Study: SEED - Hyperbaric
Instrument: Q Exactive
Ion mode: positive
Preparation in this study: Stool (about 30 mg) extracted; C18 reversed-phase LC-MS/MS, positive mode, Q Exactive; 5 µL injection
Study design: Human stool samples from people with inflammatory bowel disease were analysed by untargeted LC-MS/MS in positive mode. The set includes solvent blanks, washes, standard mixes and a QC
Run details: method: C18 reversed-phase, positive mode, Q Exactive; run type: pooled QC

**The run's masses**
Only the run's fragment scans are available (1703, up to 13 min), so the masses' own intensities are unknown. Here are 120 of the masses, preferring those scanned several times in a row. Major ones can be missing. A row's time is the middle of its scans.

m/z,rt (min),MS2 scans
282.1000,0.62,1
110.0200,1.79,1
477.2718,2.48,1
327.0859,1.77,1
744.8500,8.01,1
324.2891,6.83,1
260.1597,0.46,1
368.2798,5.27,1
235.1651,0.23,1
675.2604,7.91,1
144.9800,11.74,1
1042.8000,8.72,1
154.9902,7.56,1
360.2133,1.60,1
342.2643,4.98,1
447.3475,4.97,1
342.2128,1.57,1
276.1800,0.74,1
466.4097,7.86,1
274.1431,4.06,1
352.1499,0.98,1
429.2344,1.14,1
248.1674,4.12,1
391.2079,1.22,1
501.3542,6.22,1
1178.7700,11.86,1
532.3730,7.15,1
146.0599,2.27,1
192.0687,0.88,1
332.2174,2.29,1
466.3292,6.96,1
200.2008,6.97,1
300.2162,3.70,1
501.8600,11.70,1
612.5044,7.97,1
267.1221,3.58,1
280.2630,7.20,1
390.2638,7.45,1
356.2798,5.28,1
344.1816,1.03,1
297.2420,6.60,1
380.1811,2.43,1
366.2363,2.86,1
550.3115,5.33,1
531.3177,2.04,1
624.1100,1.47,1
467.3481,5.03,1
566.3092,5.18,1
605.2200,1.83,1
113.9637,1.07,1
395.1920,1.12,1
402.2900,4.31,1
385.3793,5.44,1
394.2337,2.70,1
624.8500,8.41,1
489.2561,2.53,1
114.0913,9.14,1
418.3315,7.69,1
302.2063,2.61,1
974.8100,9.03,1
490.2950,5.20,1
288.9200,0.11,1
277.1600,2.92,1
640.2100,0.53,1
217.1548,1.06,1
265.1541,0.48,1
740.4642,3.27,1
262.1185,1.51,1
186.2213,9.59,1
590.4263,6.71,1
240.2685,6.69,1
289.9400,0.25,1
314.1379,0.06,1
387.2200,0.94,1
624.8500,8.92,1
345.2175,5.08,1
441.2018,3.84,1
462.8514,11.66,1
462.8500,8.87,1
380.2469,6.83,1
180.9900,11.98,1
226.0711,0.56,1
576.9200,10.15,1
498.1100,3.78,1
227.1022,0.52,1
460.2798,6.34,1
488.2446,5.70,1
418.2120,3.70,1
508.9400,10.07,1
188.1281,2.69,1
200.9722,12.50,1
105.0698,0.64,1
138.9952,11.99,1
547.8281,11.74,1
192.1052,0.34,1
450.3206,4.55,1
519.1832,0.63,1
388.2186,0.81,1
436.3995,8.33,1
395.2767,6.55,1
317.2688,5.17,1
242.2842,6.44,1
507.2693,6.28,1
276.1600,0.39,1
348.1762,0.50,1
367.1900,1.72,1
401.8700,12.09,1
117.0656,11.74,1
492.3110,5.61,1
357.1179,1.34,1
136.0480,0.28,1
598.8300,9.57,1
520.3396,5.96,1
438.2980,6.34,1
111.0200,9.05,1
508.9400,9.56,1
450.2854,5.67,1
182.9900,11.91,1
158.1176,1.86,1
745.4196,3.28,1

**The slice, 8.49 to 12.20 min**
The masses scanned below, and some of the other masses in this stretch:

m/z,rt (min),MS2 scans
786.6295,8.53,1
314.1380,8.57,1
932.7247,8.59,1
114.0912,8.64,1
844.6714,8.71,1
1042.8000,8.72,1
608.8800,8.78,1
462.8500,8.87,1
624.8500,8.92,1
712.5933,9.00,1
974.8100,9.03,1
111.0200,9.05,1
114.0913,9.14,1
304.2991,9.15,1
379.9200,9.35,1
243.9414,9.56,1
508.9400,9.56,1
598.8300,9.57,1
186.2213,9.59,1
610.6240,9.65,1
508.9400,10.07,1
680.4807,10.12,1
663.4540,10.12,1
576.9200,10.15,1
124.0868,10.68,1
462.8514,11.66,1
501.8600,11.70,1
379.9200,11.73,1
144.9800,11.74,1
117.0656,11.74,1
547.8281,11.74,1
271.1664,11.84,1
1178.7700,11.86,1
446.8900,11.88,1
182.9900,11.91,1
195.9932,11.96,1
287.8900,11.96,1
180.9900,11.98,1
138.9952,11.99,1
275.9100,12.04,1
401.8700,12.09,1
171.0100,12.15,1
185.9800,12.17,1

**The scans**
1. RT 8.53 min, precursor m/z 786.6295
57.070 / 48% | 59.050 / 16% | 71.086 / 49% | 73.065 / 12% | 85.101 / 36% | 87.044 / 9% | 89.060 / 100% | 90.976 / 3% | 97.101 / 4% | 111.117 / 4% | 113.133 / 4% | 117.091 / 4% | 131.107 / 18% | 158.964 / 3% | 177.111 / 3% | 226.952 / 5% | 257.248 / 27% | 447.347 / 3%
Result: C41H88NO12+; most likely C41H84O12 as [M+NH4]+. No structure assigned. Likely class: Organooxygen compounds.
Possible structures for C41H84O12 [M+NH4]+ (probability): CCCCCCCCCCCCOCC(C)OCC(C)OCC(C)OCC(C)OCC(C)OCC(C)OCC(C)OCCOCCOCCOCCO (in silico), p=0.09; CCCCCCCCCCCCCCOCC(C)OCC(C)OCC(C)OCC(C)OCC(C)OCCOCCOCCOCCOCCOCCO, p=0.07; CCCCCCCCCCCCCOCC(C)OCC(C)OCC(C)OCC(C)OCC(C)OCC(C)OCCOCCOCCOCCOCCO, p=0.07; not listed, p=0.77
Peaks: 57.070 C4H9+; 59.050 C3H7O+; 71.086 C5H11+; 73.065 C4H9O+; 85.101 C6H13+; 87.044 C4H7O2+; 111.117 C8H15+; 117.091 C6H13O2+; 131.107 C7H15O2+; 257.248 C16H33O2+

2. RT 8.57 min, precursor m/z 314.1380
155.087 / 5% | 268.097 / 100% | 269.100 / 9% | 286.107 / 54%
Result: Likely Coumarin 314, CCOC(=O)c1cc2cc3c4c(c2oc1=O)CCCN4CCC3 or a close isomer (C18H19NO4, [M+H]+). Likely class: Coumarins and derivatives.
Possible structures for C18H19NO4 [M+H]+ (probability): Coumarin 314, CCOC(=O)c1cc2cc3c4c(c2oc1=O)CCCN4CCC3, p=0.47; not listed, p=0.53
Peaks: 268.097 C16H14NO3+; 286.107 C16H16NO4+

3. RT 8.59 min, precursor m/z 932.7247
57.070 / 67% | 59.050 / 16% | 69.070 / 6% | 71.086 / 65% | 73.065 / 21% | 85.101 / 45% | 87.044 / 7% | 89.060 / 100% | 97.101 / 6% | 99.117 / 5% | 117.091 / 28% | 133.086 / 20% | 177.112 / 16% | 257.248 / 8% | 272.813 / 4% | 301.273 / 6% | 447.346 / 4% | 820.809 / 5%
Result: C48H102NO15+; most likely C48H98O15 as [M+NH4]+. No structure assigned. Likely class: Organooxygen compounds.
Possible structures for C48H98O15 [M+NH4]+ (probability): CCCCCCCCCCCCCCOCC(C)OCC(C)OCC(C)OCC(C)OCC(C)OCC(C)OCCOCCOCCOCCOCCOCCOCCOCCO (in silico), p=0.13; not listed, p=0.87
Peaks: 57.070 C4H9+; 59.050 C3H7O+; 69.070 C5H9+; 71.086 C5H11+; 73.065 C4H9O+; 85.101 C6H13+; 87.044 C4H7O2+; 89.060 C4H9O2+; 97.101 C7H13+; 99.117 C7H15+; 117.091 C6H13O2+; 133.086 C6H13O3+; 177.112 C8H17O4+; 257.248 C16H33O2+; 301.273 C18H37O3+; 447.346 C28H47O4+

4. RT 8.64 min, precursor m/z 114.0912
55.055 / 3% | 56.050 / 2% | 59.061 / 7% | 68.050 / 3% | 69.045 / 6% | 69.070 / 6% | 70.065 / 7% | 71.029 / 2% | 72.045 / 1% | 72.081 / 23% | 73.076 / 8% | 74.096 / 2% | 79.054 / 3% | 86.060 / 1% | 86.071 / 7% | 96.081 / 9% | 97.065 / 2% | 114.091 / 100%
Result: Composition C6H12NO+; not identified further.
Peaks: 55.055 C4H7+; 56.050 C3H6N+; 68.050 C4H6N+; 69.070 C5H9+; 70.065 C4H8N+; 72.045 C3H6NO+; 72.081 C4H10N+; 79.054 C6H7+; 86.060 C4H8NO+; 96.081 C6H10N+; 97.065 C6H9O+; 114.091 C6H12NO+ precursor

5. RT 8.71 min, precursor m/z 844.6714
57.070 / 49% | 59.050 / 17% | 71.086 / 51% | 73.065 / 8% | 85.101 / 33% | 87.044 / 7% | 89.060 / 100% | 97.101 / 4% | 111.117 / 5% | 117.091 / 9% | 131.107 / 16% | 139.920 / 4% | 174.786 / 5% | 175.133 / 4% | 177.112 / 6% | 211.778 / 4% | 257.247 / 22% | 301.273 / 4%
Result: C44H94NO13+; most likely C44H90O13 as [M+NH4]+. No structure assigned. Likely class: Organooxygen compounds.
Possible structures for C44H90O13 [M+NH4]+ (probability): CCCCCCCCCCCCOCCOCCOCCOCCOCCOCCOCCOCCOCCOCCOCCOCCOCCCCCCCC, p=0.05; CCCCCCCCCCCCCCOCC(C)OCC(C)OCC(C)OCC(C)OCC(C)OCC(C)OCCOCCOCCOCCOCCOCCO, p=0.05; not listed, p=0.90
Peaks: 57.070 C4H9+; 59.050 C3H7O+; 71.086 C5H11+; 73.065 C4H9O+; 85.101 C6H13+; 87.044 C4H7O2+; 97.101 C7H13+; 111.117 C8H15+; 117.091 C6H13O2+; 131.107 C7H15O2+; 257.247 C16H33O2+

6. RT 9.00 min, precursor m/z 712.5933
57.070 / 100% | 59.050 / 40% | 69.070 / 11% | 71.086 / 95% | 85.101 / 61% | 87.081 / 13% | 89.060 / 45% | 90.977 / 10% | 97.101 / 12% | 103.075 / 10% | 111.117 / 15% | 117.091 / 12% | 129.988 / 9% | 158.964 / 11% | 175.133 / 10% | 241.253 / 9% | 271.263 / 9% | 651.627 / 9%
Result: C38H82NO10+; most likely C38H78O10 as [M+NH4]+. No structure assigned. Likely class: Organooxygen compounds.
Possible structures for C38H78O10 [M+NH4]+ (probability): CCCCCCCCCCCCCCOCC(C)OCC(C)OCC(C)OCC(C)OCC(C)OCC(C)OCCOCCOCCO, p=0.15; not listed, p=0.85
Peaks: 57.070 C4H9+; 59.050 C3H7O+; 69.070 C5H9+; 71.086 C5H11+; 85.101 C6H13+; 87.081 C5H11O+; 97.101 C7H13+; 103.075 C5H11O2+; 111.117 C8H15+; 117.091 C6H13O2+; 175.133 C9H19O3+; 241.253 C16H33O+; 271.263 C17H35O2+

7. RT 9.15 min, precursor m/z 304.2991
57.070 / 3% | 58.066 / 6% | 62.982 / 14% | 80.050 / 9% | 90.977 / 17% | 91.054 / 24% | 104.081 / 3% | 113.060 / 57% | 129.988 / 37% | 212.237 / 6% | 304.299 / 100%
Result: Ion formula probably C21H38N+. This scan alone may not settle the call. Some main peaks are unassigned, so the spectrum may be mixed.

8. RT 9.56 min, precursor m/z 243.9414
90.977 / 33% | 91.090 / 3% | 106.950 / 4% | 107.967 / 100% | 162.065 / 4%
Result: Likely salt cluster ion: C2NO5F3Na3+.

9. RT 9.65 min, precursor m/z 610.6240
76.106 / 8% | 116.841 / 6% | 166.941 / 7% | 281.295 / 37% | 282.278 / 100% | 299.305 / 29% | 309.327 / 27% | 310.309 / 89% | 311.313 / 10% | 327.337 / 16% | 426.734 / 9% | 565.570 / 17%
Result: Tentative formulas, best first: C38H80N3O2+, score 0.81. Top candidate: [M+H]+ of C38H79N3O2. If C38H80N3O2+: assigned product ions: 327.337 C20H43N2O+, 310.309 C20H40NO+, 309.327 C20H41N2+, 299.305 C18H39N2O+, 282.278 C18H36NO+, 281.295 C18H37N2+.

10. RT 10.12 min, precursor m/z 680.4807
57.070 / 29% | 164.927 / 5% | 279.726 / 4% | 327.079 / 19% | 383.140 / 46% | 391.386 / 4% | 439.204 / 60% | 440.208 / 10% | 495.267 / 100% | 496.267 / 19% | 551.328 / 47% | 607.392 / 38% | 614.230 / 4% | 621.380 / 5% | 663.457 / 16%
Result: Likely Tris(2,4-di-tert-butylphenyl)phosphate, CC(C)(C)c1ccc(OP(=O)(Oc2ccc(C(C)(C)C)cc2C(C)(C)C)Oc2ccc(C(C)(C)C)cc2C(C)(C)C)c(C(C)(C)C)c1 (C42H63O4P, [M+NH4]+).
Possible structures for C42H63O4P [M+NH4]+ (probability): Tris(2,4-di-tert-butylphenyl)phosphate, CC(C)(C)c1ccc(OP(=O)(Oc2ccc(C(C)(C)C)cc2C(C)(C)C)Oc2ccc(C(C)(C)C)cc2C(C)(C)C)c(C(C)(C)C)c1, p=0.85; not listed, p=0.15
Peaks: 57.070 C4H9+; 327.079 C18H16O4P+; 383.140 C22H24O4P+; 439.204 C26H32O4P+; 495.267 C30H40O4P+; 551.328 C34H48O4P+; 607.392 C38H56O4P+

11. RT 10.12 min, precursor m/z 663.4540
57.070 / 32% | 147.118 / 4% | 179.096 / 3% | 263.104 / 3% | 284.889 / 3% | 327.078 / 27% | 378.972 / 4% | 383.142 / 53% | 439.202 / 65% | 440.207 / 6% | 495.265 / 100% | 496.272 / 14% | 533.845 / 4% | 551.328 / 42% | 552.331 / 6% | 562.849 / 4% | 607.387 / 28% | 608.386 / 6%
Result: Comes out with scan 10, and together they fit one molecule, C42H63O4P, as [M+NH4]+ there and [M+H]+ here. Level 3: C42H63O4P | [M+H]+ | Tris(2,4-di-tert-butylphenyl)phosphate or isomer | CC(C)(C)c1ccc(OP(=O)(Oc2ccc(C(C)(C)C)cc2C(C)(C)C)Oc2ccc(C(C)(C)C)cc2C(C)(C)C)c(C(C)(C)C)c1.
Peaks: 327.078 C18H16O4P+; 383.142 C22H24O4P+; 439.202 C26H32O4P+; 495.265 C30H40O4P+; 496.272 C30H41O4P+•; 551.328 C34H48O4P+

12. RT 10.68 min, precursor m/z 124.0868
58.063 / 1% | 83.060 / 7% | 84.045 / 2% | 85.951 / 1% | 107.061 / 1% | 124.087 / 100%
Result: Composition C6H10N3+; not identified further.
Peaks: 83.060 C4H7N2+; 107.061 C6H7N2+; 124.087 C6H10N3+ precursor

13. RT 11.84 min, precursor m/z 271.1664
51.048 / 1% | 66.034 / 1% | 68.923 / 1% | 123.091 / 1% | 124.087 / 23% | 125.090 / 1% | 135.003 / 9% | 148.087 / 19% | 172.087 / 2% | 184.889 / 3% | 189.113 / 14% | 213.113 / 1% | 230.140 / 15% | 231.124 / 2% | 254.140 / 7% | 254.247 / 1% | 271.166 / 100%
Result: Ion formula probably C14H19N6+.
Peaks: 66.034 C4H4N+; 123.091 C7H11N2+; 124.087 C6H10N3+; 148.087 C8H10N3+; 172.087 C10H10N3+; 189.113 C10H13N4+; 213.113 C12H13N4+; 230.140 C12H16N5+; 254.140 C14H16N5+; 271.166 C14H19N6+ precursor

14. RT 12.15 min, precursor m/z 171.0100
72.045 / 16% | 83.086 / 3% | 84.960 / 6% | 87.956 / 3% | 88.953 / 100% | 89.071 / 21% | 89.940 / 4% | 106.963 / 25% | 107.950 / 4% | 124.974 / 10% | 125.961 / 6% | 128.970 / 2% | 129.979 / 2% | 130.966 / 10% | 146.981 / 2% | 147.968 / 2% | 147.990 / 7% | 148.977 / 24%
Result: Likely inorganic or metal-containing ion.

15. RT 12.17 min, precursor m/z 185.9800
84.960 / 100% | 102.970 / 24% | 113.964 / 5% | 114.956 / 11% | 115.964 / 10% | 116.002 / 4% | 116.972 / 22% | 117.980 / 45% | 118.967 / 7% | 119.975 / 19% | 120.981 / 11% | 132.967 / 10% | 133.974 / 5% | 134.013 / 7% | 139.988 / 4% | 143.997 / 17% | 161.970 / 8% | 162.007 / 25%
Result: Likely inorganic or metal-containing ion.

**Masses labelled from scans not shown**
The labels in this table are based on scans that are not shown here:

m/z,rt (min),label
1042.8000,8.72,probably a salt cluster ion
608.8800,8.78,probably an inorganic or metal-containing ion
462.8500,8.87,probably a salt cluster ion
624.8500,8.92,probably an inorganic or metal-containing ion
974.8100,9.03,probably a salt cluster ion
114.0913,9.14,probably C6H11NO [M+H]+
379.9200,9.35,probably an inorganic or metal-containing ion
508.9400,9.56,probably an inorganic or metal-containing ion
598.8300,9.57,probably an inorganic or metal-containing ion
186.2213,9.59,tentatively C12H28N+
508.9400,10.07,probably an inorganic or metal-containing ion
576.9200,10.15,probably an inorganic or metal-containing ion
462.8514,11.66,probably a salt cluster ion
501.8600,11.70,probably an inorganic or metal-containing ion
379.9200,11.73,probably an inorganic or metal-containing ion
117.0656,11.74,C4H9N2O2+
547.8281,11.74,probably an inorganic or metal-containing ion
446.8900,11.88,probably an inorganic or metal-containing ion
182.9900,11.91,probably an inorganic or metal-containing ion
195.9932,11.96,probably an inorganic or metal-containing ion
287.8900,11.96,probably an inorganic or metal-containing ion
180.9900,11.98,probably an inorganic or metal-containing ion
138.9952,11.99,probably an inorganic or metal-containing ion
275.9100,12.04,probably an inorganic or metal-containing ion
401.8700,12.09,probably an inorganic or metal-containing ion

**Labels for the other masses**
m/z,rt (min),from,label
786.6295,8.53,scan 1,probably C41H84O12 [M+NH4]+
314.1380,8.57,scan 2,"likely Coumarin 314 or an isomer, C18H19NO4 [M+H]+, usually a lab contaminant"
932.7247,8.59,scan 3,probably C48H98O15 [M+NH4]+
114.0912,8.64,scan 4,C6H12NO+
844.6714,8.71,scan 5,probably C44H90O13 [M+NH4]+
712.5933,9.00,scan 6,probably C38H78O10 [M+NH4]+
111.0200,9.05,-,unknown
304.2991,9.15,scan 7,tentatively C21H38N+ (the spectrum may be mixed)
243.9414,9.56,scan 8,probably a salt cluster ion
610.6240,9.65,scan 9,unknown
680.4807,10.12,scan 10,"likely Tris(2,4-di-tert-butylphenyl)phosphate, C42H63O4P [M+NH4]+, usually a lab contaminant"
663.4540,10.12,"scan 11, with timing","probably [M+H]+ of the molecule that gives 680.4807 (likely Tris(2,4-di-tert-butylphenyl)phosphate), usually a lab contaminant"
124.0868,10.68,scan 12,C6H10N3+
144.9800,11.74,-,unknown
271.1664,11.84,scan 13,tentatively C14H19N6+
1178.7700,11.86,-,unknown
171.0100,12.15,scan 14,probably an inorganic or metal-containing ion
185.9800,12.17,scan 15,probably an inorganic or metal-containing ion

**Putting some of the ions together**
- At 10.12 min, 2 masses probably come from one molecule, likely Tris(2,4-di-tert-butylphenyl)phosphate (C42H63O4P), usually a lab contaminant: 680.4807 [M+NH4]+ and 663.4540 [M+H]+.